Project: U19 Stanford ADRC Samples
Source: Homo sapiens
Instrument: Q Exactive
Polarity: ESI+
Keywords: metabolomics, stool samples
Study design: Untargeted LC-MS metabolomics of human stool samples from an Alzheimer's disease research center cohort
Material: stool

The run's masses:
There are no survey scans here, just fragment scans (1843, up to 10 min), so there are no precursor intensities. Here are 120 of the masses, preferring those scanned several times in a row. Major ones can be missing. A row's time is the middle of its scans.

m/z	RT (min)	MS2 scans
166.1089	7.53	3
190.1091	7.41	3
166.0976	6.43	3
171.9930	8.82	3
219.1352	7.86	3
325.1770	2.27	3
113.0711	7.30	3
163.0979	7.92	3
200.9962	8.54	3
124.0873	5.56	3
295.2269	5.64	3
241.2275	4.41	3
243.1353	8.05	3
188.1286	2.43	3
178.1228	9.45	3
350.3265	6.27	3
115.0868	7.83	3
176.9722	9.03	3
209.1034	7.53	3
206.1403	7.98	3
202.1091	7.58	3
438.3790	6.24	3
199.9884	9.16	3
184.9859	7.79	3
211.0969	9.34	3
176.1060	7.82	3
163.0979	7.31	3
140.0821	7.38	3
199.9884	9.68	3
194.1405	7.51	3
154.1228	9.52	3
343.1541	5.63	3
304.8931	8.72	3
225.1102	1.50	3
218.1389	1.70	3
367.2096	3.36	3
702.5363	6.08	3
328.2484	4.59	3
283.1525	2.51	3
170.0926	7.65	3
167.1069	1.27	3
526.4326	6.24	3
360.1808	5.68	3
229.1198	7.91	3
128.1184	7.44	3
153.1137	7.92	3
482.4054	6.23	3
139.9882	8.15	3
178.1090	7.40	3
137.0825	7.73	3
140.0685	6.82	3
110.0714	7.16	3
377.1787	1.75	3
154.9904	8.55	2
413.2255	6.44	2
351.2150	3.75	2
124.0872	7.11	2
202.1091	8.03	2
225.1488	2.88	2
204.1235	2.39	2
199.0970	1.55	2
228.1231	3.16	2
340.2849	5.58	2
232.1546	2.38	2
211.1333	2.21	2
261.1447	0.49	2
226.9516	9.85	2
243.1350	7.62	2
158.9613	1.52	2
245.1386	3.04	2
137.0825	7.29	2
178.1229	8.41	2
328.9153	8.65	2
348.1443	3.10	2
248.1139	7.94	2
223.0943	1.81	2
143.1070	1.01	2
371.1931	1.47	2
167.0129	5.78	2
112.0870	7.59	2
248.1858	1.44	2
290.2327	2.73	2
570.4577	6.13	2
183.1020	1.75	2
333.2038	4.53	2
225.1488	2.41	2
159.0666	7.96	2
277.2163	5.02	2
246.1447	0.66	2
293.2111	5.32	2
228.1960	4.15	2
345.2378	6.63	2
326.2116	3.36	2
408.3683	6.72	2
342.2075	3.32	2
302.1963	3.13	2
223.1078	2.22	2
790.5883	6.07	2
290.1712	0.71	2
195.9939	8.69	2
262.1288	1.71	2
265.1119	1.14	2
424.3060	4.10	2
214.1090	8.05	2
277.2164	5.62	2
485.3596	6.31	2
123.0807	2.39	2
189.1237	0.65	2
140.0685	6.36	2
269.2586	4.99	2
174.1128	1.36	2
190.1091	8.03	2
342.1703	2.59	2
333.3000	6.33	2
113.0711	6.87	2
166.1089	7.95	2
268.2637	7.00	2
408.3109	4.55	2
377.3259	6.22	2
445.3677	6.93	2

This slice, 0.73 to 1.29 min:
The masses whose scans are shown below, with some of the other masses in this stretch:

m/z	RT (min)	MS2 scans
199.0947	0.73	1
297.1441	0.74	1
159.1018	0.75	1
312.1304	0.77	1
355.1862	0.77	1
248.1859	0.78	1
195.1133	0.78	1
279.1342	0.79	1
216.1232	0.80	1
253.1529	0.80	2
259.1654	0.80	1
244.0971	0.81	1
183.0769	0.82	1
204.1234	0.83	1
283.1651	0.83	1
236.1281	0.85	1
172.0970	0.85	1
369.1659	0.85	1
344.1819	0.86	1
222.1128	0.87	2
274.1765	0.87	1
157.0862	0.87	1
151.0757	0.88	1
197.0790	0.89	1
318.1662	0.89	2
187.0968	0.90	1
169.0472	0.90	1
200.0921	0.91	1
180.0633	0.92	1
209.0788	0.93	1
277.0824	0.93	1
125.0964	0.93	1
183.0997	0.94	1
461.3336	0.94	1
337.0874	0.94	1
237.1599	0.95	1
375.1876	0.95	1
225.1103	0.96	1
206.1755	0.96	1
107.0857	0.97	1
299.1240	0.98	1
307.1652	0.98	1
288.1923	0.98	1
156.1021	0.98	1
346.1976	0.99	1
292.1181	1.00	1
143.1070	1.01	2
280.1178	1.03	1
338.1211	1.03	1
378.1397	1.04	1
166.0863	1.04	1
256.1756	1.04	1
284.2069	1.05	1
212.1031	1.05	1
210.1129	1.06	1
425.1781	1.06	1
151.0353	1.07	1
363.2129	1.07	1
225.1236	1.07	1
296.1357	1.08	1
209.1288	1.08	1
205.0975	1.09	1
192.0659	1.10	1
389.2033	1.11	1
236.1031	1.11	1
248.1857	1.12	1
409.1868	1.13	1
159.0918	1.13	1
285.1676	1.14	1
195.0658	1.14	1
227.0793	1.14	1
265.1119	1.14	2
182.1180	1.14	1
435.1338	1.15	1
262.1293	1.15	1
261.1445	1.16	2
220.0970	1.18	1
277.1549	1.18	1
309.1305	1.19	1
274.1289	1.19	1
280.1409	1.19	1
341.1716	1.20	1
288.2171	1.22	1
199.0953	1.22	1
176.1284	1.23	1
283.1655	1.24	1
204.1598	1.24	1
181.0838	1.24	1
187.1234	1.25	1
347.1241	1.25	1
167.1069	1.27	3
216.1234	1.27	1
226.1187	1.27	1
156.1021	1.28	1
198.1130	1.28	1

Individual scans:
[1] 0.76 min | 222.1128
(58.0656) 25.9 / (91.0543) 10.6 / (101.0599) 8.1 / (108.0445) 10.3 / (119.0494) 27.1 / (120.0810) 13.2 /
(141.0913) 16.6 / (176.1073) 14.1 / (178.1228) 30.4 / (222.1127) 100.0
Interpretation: Composition C12H16NO3+; not identified further. Estimated probability 0.98.
Annotated peaks: 222.1127 precursor; 178.1228 C11H16NO+; 176.1073 C11H14NO+; 141.0913 C8H13O2+; 120.0810 C8H10N+; 119.0494 C8H7O+; 108.0445 C6H6NO+; 101.0599 C5H9O2+; 91.0543 C7H7+; 58.0656 C3H8N+

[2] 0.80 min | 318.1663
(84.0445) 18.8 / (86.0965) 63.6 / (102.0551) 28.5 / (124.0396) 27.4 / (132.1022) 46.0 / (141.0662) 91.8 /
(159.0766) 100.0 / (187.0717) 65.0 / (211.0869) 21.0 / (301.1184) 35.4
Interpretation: Likely formula C13H23N3O6 ([M+H]+, ion C13H24N3O6+). Estimated probability 0.99.
Ranked candidates for C13H23N3O6 [M+H]+: 0.10 Gly-Glu-Ile, CCC(C)C(NC(=O)C(CCC(=O)O)NC(=O)CN)C(=O)O; 0.09 Gly-Glu-Leu, CC(C)CC(NC(=O)C(CCC(=O)O)NC(=O)CN)C(=O)O; 0.81 none of these
Annotated peaks: 187.0717 C7H11N2O4+; 159.0766 C6H11N2O3+; 141.0662 C6H9N2O2+; 132.1022 C6H14NO2+; 124.0396 C6H6NO2+; 102.0551 C4H8NO2+; 86.0965 C5H12N+; 84.0445 C4H6NO+

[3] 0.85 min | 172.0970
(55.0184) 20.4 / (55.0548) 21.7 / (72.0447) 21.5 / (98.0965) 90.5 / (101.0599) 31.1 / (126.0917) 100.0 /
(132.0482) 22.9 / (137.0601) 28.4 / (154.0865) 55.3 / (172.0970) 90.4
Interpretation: Composition C8H14NO3+; not identified further. Estimated probability 0.99.
Annotated peaks: 172.0970 precursor; 154.0865 C8H12NO2+; 137.0601 C8H9O2+; 126.0917 C7H12NO+; 101.0599 C5H9O2+; 98.0965 C6H12N+; 72.0447 C3H6NO+; 55.0548 C4H7+; 55.0184 C3H3O+

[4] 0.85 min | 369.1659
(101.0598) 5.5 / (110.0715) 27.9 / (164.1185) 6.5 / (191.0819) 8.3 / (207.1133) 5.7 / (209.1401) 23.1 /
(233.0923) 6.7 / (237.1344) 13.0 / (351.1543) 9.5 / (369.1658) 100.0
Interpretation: Losses from the precursor: C6H10O5 to 207.1133. Low-mass fragments fit 164.1185 C9H14N3+, 110.0715 C5H8N3+, 101.0598 C5H9O2+. Commonly read as 110.0715 (histidine immonium), though other structures fit.

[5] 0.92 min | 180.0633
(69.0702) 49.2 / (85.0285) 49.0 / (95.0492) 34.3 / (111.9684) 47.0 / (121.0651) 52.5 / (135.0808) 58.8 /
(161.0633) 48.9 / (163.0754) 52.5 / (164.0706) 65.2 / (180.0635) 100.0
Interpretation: Low-mass fragments fit 95.0492 C6H7O+, 85.0285 C4H5O2+, 69.0702 C5H9+.

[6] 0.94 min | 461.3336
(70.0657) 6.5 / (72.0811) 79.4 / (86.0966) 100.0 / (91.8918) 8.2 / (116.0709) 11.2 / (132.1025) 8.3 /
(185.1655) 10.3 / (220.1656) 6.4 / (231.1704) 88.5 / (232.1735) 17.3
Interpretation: Composition C22H45N4O6+; not identified further. Estimated probability 0.98.
Annotated peaks: 231.1704 C11H23N2O3+; 220.1656 C9H22N3O3+; 185.1655 C10H21N2O+; 132.1025 C6H14NO2+; 116.0709 C5H10NO2+; 86.0966 C5H12N+; 72.0811 C4H10N+; 70.0657 C4H8N+

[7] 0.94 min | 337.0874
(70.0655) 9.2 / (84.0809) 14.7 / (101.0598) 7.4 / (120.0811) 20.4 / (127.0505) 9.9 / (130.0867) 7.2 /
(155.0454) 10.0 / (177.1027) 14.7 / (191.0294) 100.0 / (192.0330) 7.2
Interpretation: Losses from the precursor: C6H10O4 to 191.0294. Low-mass fragments fit 155.0454 C6H7N2O3+, 130.0867 C6H12NO2+, 127.0505 C5H7N2O2+, 120.0811 C8H10N+, 101.0598 C5H9O2+, 84.0809 C5H10N+, 70.0655 C4H8N+. Commonly read as 120.0811 (phenylalanine immonium), though other structures fit.

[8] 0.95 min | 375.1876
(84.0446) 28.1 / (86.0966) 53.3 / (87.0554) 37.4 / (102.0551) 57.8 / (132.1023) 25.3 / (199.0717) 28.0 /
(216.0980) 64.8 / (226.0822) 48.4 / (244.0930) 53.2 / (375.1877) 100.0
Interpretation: Likely formula C15H26N4O7 ([M+H]+, ion C15H27N4O7+). Estimated probability 0.98.
Ranked candidates for C15H26N4O7 [M+H]+: 0.07 Asn-Glu-Ile, CCC(C)C(NC(=O)C(CCC(=O)O)NC(=O)C(N)CC(N)=O)C(=O)O; 0.06 Asn-Glu-Leu, CC(C)CC(NC(=O)C(CCC(=O)O)NC(=O)C(N)CC(N)=O)C(=O)O; 0.87 none of these
Annotated peaks: 375.1877 precursor; 244.0930 C9H14N3O5+; 226.0822 C9H12N3O4+; 216.0980 C8H14N3O4+; 199.0717 C8H11N2O4+; 132.1023 C6H14NO2+; 102.0551 C4H8NO2+; 87.0554 C3H7N2O+; 86.0966 C5H12N+; 84.0446 C4H6NO+

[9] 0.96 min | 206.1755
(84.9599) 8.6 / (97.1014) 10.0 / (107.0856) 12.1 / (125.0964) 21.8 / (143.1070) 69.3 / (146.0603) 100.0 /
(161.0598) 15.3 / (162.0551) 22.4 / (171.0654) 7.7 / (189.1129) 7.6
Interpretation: Composition C10H24NO3+; not identified further.

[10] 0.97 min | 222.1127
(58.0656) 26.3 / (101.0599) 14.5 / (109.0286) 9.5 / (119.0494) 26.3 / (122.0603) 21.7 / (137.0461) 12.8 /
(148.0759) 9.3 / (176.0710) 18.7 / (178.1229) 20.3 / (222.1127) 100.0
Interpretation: Likely formula C12H15NO3 ([M+H]+, ion C12H16NO3+). Estimated probability 0.84.
Annotated peaks: 222.1127 precursor; 178.1229 C11H16NO+; 176.0710 C10H10NO2+; 148.0759 C9H10NO+; 122.0603 C7H8NO+; 119.0494 C8H7O+; 109.0286 C6H5O2+; 101.0599 C5H9O2+; 58.0656 C3H8N+

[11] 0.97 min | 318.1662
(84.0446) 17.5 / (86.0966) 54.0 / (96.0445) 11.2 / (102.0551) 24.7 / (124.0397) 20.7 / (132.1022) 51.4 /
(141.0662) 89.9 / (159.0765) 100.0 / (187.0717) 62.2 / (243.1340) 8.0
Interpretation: [M+H]+ of C13H23N3O6; a weak lead is Gly-Glu-Leu, CC(C)CC(NC(=O)C(CCC(=O)O)NC(=O)CN)C(=O)O or something close to it. Estimated probability 0.51.
Ranked candidates for C13H23N3O6 [M+H]+: 0.33 Gly-Glu-Leu, CC(C)CC(NC(=O)C(CCC(=O)O)NC(=O)CN)C(=O)O; 0.09 Gly-Glu-Ile, CCC(C)C(NC(=O)C(CCC(=O)O)NC(=O)CN)C(=O)O; 0.58 none of these
Annotated peaks: 243.1340 C11H19N2O4+; 187.0717 C7H11N2O4+; 159.0765 C6H11N2O3+; 141.0662 C6H9N2O2+; 132.1022 C6H14NO2+; 124.0397 C6H6NO2+; 102.0551 C4H8NO2+; 96.0445 C5H6NO+; 86.0966 C5H12N+; 84.0446 C4H6NO+

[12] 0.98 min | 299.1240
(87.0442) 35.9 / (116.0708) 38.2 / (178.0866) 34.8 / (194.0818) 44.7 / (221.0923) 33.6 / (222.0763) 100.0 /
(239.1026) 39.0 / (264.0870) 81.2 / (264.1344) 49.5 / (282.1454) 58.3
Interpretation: Best ion formula, uncertain: C13H19N2O6+. Estimated probability 0.77.
Ranked candidates for C13H15NO6 [M+NH4]+: 0.10 O=C(O)CCc1cc(O)c2n(c1=O)C(C(=O)O)CCC2; 0.90 none of these
Annotated peaks: 264.0870 C13H14NO5+; 239.1026 C11H15N2O4+; 222.0763 C11H12NO4+; 221.0923 C11H13N2O3+; 194.0818 C10H12NO3+; 178.0866 C10H12NO2+; 116.0708 C5H10NO2+; 87.0442 C4H7O2+

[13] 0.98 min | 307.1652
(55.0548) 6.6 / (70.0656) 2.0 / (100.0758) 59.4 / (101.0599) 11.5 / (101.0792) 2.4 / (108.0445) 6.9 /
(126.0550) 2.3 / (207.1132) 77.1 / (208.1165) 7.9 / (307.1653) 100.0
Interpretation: Best ion formula, uncertain: C16H23N2O4+. A better scan would help confirm this. Estimated probability 0.76.
Annotated peaks: 307.1653 precursor; 207.1132 C11H15N2O2+; 108.0445 C6H6NO+; 101.0599 C5H9O2+; 100.0758 C5H10NO+; 55.0548 C4H7+

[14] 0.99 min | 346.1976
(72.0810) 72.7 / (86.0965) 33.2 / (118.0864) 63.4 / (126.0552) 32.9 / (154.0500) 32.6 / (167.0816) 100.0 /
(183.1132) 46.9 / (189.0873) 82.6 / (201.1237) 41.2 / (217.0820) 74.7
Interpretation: [M+H]+ of C15H27N3O6; a weak lead is Glu-Val-Val, CC(C)C(NC(=O)C(NC(=O)C(N)CCC(=O)O)C(C)C)C(=O)O or something close to it. Estimated probability 0.52.
Ranked candidates for C15H27N3O6 [M+H]+: 0.41 Glu-Val-Val, CC(C)C(NC(=O)C(NC(=O)C(N)CCC(=O)O)C(C)C)C(=O)O; 0.59 none of these
Annotated peaks: 217.0820 C8H13N2O5+; 201.1237 C9H17N2O3+; 189.0873 C7H13N2O4+; 183.1132 C9H15N2O2+; 167.0816 C8H11N2O2+; 154.0500 C7H8NO3+; 126.0552 C6H8NO2+; 118.0864 C5H12NO2+; 86.0965 C5H12N+; 72.0810 C4H10N+

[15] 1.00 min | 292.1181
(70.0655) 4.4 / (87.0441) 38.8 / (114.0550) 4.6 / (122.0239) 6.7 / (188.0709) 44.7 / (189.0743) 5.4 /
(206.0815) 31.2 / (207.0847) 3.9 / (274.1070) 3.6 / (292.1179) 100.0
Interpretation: Formula only (level 4): C15H17NO5, [M+H]+.
Annotated peaks: 292.1179 precursor; 274.1070 C15H16NO4+; 206.0815 C11H12NO3+; 188.0709 C11H10NO2+; 122.0239 C6H4NO2+; 114.0550 C5H8NO2+; 87.0441 C4H7O2+; 70.0655 C4H8N+

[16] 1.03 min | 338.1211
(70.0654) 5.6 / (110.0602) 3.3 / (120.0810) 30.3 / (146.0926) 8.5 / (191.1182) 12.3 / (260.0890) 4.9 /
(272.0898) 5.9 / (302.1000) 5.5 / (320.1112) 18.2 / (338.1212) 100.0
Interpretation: Best ion formula, uncertain: C14H21NNaO7+. A better scan would help confirm this. Estimated probability 0.71.
Annotated peaks: 338.1212 precursor; 320.1112 C14H19NNaO6+; 260.0890 C12H15NNaO4+; 120.0810 C8H10N+; 110.0602 C6H8NO+; 70.0654 C4H8N+

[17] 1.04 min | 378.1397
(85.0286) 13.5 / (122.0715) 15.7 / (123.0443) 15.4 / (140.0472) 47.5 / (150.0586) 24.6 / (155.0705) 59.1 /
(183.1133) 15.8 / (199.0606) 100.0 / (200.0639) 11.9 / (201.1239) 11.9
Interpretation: [M+NH4]+ of C15H20O10; probably Glucosyringic acid, COc1cc(C(=O)O)cc(OC)c1OC1OC(CO)C(O)C(O)C1O or a near isomer. Estimated probability 0.90.
Ranked candidates for C15H20O10 [M+NH4]+: 0.38 Glucosyringic acid, COc1cc(C(=O)O)cc(OC)c1OC1OC(CO)C(O)C(O)C1O; 0.12 Benzoic acid + 1O, 2MeO, O-Hex, COc1cc(C(=O)OC2OC(CO)C(O)C(O)C2O)cc(OC)c1O; 0.50 none of these
Annotated peaks: 199.0606 C9H11O5+; 155.0705 C8H11O3+; 140.0472 C7H8O3+•; 123.0443 C7H7O2+; 85.0286 C4H5O2+

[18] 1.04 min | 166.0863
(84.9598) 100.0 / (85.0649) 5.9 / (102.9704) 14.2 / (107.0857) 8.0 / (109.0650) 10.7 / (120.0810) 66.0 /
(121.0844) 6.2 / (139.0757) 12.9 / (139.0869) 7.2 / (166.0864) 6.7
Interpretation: Composition C9H12NO2+; not identified further. May be an in-source fragment. Much of the strong signal is not assigned to this ion.

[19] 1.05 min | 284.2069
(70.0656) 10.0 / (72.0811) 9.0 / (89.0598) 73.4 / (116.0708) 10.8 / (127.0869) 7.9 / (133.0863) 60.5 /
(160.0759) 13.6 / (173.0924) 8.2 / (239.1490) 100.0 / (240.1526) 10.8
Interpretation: [M+NH4]+ of C12H26O6; best candidate, uncertain: 3,6,9,12,15-Pentaoxaheptadecan-1-ol, CCOCCOCCOCCOCCOCCO. Estimated probability 0.51. Class: Organooxygen compounds.
Ranked candidates for C12H26O6 [M+NH4]+: 0.51 3,6,9,12,15-Pentaoxaheptadecan-1-ol, CCOCCOCCOCCOCCOCCO; 0.49 none of these
Annotated peaks: 239.1490 C10H23O6+; 133.0863 C6H13O3+; 89.0598 C4H9O2+

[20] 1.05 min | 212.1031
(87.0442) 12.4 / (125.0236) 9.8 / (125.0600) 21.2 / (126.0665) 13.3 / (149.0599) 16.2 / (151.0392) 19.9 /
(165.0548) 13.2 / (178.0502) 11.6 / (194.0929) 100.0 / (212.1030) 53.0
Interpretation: Composition C9H14N3O3+; not identified further. Estimated probability 1.00.
Annotated peaks: 212.1030 precursor; 194.0929 C9H12N3O2+; 151.0392 C8H7O3+; 126.0665 C5H8N3O+; 125.0600 C7H9O2+; 125.0236 C6H5O3+; 87.0442 C4H7O2+

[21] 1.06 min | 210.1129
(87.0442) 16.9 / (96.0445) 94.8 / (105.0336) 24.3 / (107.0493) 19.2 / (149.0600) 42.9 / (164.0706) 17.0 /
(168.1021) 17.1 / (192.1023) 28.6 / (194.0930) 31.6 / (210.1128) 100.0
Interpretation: Composition C11H16NO3+; not identified further. Estimated probability 0.99.
Annotated peaks: 210.1128 precursor; 192.1023 C11H14NO2+; 168.1021 C9H14NO2+; 164.0706 C9H10NO2+; 149.0600 C9H9O2+; 107.0493 C7H7O+; 105.0336 C7H5O+; 96.0445 C5H6NO+; 87.0442 C4H7O2+

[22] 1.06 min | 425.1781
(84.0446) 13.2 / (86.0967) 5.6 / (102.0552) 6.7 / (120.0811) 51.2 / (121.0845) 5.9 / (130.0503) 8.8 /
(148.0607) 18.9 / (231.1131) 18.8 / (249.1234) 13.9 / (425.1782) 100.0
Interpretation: Low-mass fragments fit 148.0607 C5H10NO4+, 130.0503 C5H8NO3+, 120.0811 C8H10N+, 102.0552 C4H8NO2+, 86.0967 C5H12N+, 84.0446 C4H6NO+. Commonly read as 120.0811 (phenylalanine immonium), 84.0446 (glutamate or glutamine fragment), though other structures fit.

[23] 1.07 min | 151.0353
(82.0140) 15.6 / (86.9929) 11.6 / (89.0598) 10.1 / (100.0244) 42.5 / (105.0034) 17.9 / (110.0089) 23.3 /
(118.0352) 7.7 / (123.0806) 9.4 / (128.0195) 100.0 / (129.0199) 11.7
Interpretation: Likely magnesium adduct ion: MgC5H7N2O2+. Estimated probability 0.79.

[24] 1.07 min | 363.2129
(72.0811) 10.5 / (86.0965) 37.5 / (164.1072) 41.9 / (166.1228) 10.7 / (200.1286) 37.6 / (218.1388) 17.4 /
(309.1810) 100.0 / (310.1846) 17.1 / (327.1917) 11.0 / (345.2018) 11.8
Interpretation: Likely formula C16H30N2O7 ([M+H]+, ion C16H31N2O7+). Estimated probability 0.94.
Annotated peaks: 345.2018 C16H29N2O6+; 327.1917 C16H27N2O5+; 309.1810 C16H25N2O4+; 218.1388 C10H20NO4+; 200.1286 C10H18NO3+; 166.1228 C10H16NO+; 164.1072 C10H14NO+; 86.0965 C5H12N+; 72.0811 C4H10N+

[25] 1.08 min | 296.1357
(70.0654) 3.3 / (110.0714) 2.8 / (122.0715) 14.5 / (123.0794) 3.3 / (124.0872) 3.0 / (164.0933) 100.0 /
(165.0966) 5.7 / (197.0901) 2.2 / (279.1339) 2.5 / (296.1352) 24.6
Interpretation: Likely formula C12H17N5O4 ([M+H]+, ion C12H18N5O4+). Estimated probability 0.92.
Annotated peaks: 296.1352 precursor; 164.0933 C7H10N5+; 122.0715 C6H8N3+

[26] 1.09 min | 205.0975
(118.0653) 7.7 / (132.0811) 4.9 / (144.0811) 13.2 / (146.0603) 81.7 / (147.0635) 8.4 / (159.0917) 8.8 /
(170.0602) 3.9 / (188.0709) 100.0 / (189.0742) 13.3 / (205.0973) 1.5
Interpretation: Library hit: Tryptophan; C11H12N2O2; [M+H]+; NC(Cc1c[nH]c2ccccc12)C(=O)O. Ambiguous: O=C(O)CNCc1c[nH]c2ccccc12 fits too.
Annotated peaks: 205.0973 precursor; 188.0709 C11H10NO2+; 170.0602 C11H8NO+; 159.0917 C10H11N2+; 146.0603 C9H8NO+; 144.0811 C10H10N+; 132.0811 C9H10N+; 118.0653 C8H8N+

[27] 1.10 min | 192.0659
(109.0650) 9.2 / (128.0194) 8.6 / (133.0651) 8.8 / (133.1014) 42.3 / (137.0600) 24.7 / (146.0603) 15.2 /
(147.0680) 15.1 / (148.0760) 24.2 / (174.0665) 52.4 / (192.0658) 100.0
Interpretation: Likely formula C10H9NO3 ([M+H]+, ion C10H10NO3+). Estimated probability 0.73.
Annotated peaks: 192.0658 precursor; 148.0760 C9H10NO+; 147.0680 C9H9NO+•; 146.0603 C9H8NO+; 137.0600 C8H9O2+; 133.0651 C9H9O+; 109.0650 C7H9O+

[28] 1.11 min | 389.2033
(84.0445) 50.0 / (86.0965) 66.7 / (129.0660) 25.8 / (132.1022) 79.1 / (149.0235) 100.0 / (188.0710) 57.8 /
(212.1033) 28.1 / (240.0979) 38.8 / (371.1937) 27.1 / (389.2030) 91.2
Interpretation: Likely formula C16H28N4O7 ([M+H]+, ion C16H29N4O7+). Estimated probability 0.97.
Ranked candidates for C16H28N4O7 [M+H]+: 0.18 Glu-Gln-Leu, CC(C)CC(NC(=O)C(CCC(N)=O)NC(=O)C(N)CCC(=O)O)C(=O)O; 0.06 Gln-Glu-Leu, CC(C)CC(NC(=O)C(CCC(=O)O)NC(=O)C(N)CCC(N)=O)C(=O)O; 0.04 Glu-Gln-Ile, CCC(C)C(NC(=O)C(CCC(N)=O)NC(=O)C(N)CCC(=O)O)C(=O)O; 0.72 none of these
Annotated peaks: 389.2030 precursor; 371.1937 C16H27N4O6+; 240.0979 C10H14N3O4+; 212.1033 C9H14N3O3+; 188.0710 C11H10NO2+; 149.0235 C8H5O3+; 132.1022 C6H14NO2+; 129.0660 C5H9N2O2+; 86.0965 C5H12N+; 84.0445 C4H6NO+

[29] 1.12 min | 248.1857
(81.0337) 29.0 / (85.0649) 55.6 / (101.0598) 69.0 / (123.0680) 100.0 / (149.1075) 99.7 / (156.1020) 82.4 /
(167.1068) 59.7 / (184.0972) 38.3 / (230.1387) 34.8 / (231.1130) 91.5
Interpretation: Composition C12H26NO4+; not identified further. A better scan would help confirm this. Estimated probability 0.92.
Annotated peaks: 167.1068 C10H15O2+; 101.0598 C5H9O2+; 85.0649 C5H9O+; 81.0337 C5H5O+

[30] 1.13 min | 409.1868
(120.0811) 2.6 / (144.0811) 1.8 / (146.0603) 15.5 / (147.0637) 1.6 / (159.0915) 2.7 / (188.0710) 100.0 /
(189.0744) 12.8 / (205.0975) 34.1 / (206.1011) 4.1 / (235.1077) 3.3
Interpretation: Elutes with scan 26, and together they fit one molecule, C11H12N2O2, as [M+H]+ there and [2M+H]+ here. So this ion is probably C22H25N4O4+.
Annotated peaks: 205.0975 C11H13N2O2+; 188.0710 C11H10NO2+; 146.0603 C9H8NO+

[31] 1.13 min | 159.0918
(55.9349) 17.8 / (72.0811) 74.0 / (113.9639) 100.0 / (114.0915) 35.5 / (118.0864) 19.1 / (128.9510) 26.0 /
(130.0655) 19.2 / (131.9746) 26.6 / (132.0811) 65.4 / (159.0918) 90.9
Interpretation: Best ion formula, uncertain: C10H11N2+. Much of the strong signal is not assigned to this ion.

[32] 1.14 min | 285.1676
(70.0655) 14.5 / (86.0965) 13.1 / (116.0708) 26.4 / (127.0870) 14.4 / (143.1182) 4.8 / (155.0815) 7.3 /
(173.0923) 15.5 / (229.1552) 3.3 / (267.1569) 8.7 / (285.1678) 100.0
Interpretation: Losses from the precursor: H2O to 267.1569. Candidate ion formulas, none certain: C11H21N6O3+ 0.72. The first would be C11H20N6O3 as [M+H]+. Assuming C11H21N6O3+: assigned product ions: 267.1569 C11H19N6O2+, 173.0923 C7H13N2O3+, 155.0815 C7H11N2O2+, 143.1182 C7H15N2O+, 127.0870 C6H11N2O+, 116.0708 C5H10NO2+, 86.0965 C5H12N+, 70.0655 C4H8N+.

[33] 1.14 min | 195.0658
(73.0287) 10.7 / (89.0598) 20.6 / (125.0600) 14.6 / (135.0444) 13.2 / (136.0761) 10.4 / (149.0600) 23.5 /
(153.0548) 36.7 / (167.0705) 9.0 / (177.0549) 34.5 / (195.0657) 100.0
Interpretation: Likely formula C10H10O4 ([M+H]+, ion C10H11O4+). Estimated probability 0.95.
Annotated peaks: 195.0657 precursor; 177.0549 C10H9O3+; 167.0705 C9H11O3+; 153.0548 C8H9O3+; 149.0600 C9H9O2+; 135.0444 C8H7O2+; 125.0600 C7H9O2+; 73.0287 C3H5O2+

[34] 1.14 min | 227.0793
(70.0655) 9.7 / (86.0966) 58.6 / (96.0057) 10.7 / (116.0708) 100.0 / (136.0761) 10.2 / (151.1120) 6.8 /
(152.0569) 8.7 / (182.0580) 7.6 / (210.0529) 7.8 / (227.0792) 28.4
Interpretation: Comes out with scan 26, and the two masses fit one molecule, C11H12N2O2, as [M+H]+ there and [M+Na]+ here. [M+Na]+ of C11H12N2O2; best candidate, uncertain: Tryptophan, NC(Cc1c[nH]c2ccccc12)C(=O)O. Estimated probability 0.56.
Ranked candidates for C11H12N2O2 [M+Na]+: 0.56 Tryptophan, NC(Cc1c[nH]c2ccccc12)C(=O)O; 0.44 none of these
Annotated peaks: 227.0792 precursor; 210.0529 C11H9NNaO2+; 182.0580 C10H9NNaO+; 136.0761 C8H10NO+; 116.0708 C5H10NO2+; 96.0057 C2H3NNaO2+; 70.0655 C4H8N+

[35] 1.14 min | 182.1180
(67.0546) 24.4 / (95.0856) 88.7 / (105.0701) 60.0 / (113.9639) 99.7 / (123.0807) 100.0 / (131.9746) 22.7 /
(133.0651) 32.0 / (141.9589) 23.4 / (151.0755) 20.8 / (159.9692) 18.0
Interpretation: Losses from the precursor: CH5N to 151.0755. Low-mass fragments fit 123.0807 C8H11O+, 105.0701 C8H9+, 95.0856 C7H11+, 67.0546 C5H7+.

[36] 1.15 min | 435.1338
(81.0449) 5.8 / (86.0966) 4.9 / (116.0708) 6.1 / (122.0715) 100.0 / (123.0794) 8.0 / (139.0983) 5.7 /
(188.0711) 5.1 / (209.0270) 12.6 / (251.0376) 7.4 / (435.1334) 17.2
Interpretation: Likely formula C19H22N4O6S ([M+H]+, ion C19H23N4O6S+). Estimated probability 0.83.
Ranked candidates: 0.09 CC(=C(CCOC(=O)CO)SC(=O)c1ccco1)N(C=O)Cc1cnc(C)nc1N as [M+H]+ (in silico); 0.04 Cc1ncc(C[n+]2csc(CCOC(=O)C=C(CCC(=O)O)C(=O)O)c2C)c(N)n1 as [M]+ (in silico); 0.87 none of these
Annotated peaks: 435.1334 precursor; 251.0376 C12H11O4S+; 209.0270 C10H9O3S+; 188.0711 C11H10NO2+; 139.0983 C6H11N4+; 122.0715 C6H8N3+; 116.0708 C5H10NO2+; 86.0966 C5H12N+; 81.0449 C4H5N2+

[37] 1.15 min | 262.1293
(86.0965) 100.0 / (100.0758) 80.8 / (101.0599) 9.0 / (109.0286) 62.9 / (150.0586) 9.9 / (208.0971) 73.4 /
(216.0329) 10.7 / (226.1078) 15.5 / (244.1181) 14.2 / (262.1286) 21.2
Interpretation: Likely formula C11H19NO6 ([M+H]+, ion C11H20NO6+). Estimated probability 0.96.
Ranked candidates for C11H19NO6 [M+H]+: 0.14 CC(O)(CC(=O)O)CC(=O)NCCCCC(=O)O (in silico); 0.86 none of these
Annotated peaks: 262.1286 precursor; 244.1181 C11H18NO5+; 226.1078 C11H16NO4+; 208.0971 C11H14NO3+; 109.0286 C6H5O2+; 101.0599 C5H9O2+; 100.0758 C5H10NO+; 86.0965 C5H12N+

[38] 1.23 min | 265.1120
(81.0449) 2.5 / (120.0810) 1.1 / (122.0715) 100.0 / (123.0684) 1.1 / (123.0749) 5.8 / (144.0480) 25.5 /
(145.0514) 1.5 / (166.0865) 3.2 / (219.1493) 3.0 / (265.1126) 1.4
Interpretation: Composition C12H17N4OS+; not identified further. Estimated probability 1.00.
Annotated peaks: 265.1126 precursor; 144.0480 C6H10NOS+; 122.0715 C6H8N3+

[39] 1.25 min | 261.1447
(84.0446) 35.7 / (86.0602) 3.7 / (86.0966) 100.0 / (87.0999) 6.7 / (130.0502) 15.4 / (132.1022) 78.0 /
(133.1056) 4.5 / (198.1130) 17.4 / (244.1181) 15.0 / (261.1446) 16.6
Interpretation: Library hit: gamma-Glutamylleucine; C11H20N2O5; [M+H]+; C(C(C)C)C(NC(=O)CCC(N)C(=O)O)C(=O)O. No standard was run, so an isomer is possible.
Annotated peaks: 261.1446 precursor; 244.1181 C11H18NO5+; 198.1130 C10H16NO3+; 132.1022 C6H14NO2+; 130.0502 C5H8NO3+; 86.0966 C5H12N+; 86.0602 C4H8NO+; 84.0446 C4H6NO+

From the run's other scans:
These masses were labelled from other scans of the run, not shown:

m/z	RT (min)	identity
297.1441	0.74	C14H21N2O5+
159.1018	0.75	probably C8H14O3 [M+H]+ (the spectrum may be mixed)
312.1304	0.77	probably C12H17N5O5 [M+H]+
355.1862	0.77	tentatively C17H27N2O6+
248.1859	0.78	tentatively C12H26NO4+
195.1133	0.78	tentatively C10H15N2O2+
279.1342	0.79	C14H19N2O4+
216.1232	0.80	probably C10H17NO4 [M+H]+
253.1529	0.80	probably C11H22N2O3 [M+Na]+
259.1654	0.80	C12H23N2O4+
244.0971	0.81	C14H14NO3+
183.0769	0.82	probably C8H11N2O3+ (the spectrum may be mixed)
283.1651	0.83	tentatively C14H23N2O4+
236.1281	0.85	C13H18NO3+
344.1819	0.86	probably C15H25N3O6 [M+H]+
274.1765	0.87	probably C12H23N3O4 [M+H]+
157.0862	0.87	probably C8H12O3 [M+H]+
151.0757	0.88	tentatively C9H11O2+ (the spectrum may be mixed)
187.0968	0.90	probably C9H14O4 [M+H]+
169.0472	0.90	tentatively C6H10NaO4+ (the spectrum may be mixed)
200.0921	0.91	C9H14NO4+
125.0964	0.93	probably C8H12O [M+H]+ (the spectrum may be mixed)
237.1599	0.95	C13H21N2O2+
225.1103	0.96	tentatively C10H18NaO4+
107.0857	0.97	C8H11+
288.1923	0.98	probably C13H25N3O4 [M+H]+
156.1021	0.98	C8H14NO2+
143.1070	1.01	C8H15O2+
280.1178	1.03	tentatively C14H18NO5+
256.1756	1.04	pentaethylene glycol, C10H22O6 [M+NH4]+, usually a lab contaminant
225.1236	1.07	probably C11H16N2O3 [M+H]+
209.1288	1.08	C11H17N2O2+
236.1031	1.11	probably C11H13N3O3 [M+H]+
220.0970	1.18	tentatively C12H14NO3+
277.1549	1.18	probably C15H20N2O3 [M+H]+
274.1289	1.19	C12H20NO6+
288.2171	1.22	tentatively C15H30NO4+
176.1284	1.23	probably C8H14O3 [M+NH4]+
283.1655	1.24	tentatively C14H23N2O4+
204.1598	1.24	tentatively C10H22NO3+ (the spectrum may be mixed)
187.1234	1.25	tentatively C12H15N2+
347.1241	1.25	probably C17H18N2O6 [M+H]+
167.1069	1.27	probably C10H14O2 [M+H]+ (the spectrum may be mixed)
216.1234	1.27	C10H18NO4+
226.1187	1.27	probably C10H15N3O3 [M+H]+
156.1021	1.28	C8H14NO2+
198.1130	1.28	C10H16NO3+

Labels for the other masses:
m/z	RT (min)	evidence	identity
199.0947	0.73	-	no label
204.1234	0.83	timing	probably [M+NH4]+ of the molecule that gives 187.0968 (C9H14O4)
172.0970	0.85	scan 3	C8H14NO3+
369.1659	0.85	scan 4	no label
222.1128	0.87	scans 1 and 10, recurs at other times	probably C12H15NO3 [M+H]+ (perhaps background, or a peak's tail)
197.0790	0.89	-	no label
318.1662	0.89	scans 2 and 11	tentatively Gly-Glu-Leu or an isomer, C13H23N3O6 [M+H]+
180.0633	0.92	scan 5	no label
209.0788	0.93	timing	probably [M+Na]+ of the molecule that gives 187.0968 (C9H14O4)
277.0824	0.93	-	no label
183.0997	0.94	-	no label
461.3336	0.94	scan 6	C22H45N4O6+
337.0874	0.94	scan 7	no label
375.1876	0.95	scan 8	probably C15H26N4O7 [M+H]+
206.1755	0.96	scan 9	probably C10H24NO3+
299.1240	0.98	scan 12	tentatively C13H19N2O6+
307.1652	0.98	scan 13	tentatively C16H23N2O4+
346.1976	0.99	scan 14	tentatively Glu-Val-Val or an isomer, C15H27N3O6 [M+H]+
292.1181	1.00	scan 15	probably C15H17NO5 [M+H]+
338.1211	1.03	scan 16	tentatively C14H21NNaO7+
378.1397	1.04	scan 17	likely Glucosyringic acid or an isomer, C15H20O10 [M+NH4]+
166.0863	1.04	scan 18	probably C9H12NO2+ (the spectrum may be mixed)
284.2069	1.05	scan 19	tentatively 3,6,9,12,15-Pentaoxaheptadecan-1-ol, C12H26O6 [M+NH4]+, usually a lab contaminant
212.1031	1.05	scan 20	C9H14N3O3+
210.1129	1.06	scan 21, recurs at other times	C11H16NO3+ (perhaps background, or a peak's tail)
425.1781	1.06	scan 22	no label
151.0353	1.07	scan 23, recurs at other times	probably a magnesium adduct ion (perhaps background, or a peak's tail)
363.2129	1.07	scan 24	probably C16H30N2O7 [M+H]+
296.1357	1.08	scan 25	probably C12H17N5O4 [M+H]+
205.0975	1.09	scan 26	putatively Tryptophan or an isomer, C11H12N2O2 [M+H]+
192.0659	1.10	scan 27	probably C10H9NO3 [M+H]+
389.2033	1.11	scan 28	probably C16H28N4O7 [M+H]+
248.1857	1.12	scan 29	probably C12H26NO4+
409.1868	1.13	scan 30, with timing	probably [2M+H]+ of the molecule that gives 205.0975 (putatively Tryptophan or an isomer)
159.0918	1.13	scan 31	tentatively C10H11N2+ (the spectrum may be mixed)
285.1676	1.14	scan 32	no label
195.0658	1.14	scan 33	probably C10H10O4 [M+H]+
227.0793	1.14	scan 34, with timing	probably [M+Na]+ of the molecule that gives 205.0975 (putatively Tryptophan or an isomer)
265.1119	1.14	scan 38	C12H17N4OS+
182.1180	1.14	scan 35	no label
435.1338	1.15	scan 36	probably C19H22N4O6S [M+H]+
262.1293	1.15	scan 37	probably C11H19NO6 [M+H]+
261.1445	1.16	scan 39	putatively gamma-Glutamylleucine or an isomer, C11H20N2O5 [M+H]+
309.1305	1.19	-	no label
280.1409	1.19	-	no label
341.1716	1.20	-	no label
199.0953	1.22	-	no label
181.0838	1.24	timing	probably [M+Na]+ of the molecule that gives 176.1284 (C8H14O3)

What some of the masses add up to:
- At 0.90 min, 3 masses probably come from one molecule, C9H14O4: 187.0968 [M+H]+, 209.0788 [M+Na]+ and 204.1234 [M+NH4]+.
- At 1.09 min, 3 masses probably come from one molecule, putatively Tryptophan or an isomer (C11H12N2O2): 205.0975 [M+H]+, 227.0793 [M+Na]+ and 409.1868 [2M+H]+.
- At 1.23 min, 2 masses probably come from one molecule, C8H14O3: 176.1284 [M+NH4]+ and 181.0838 [M+Na]+.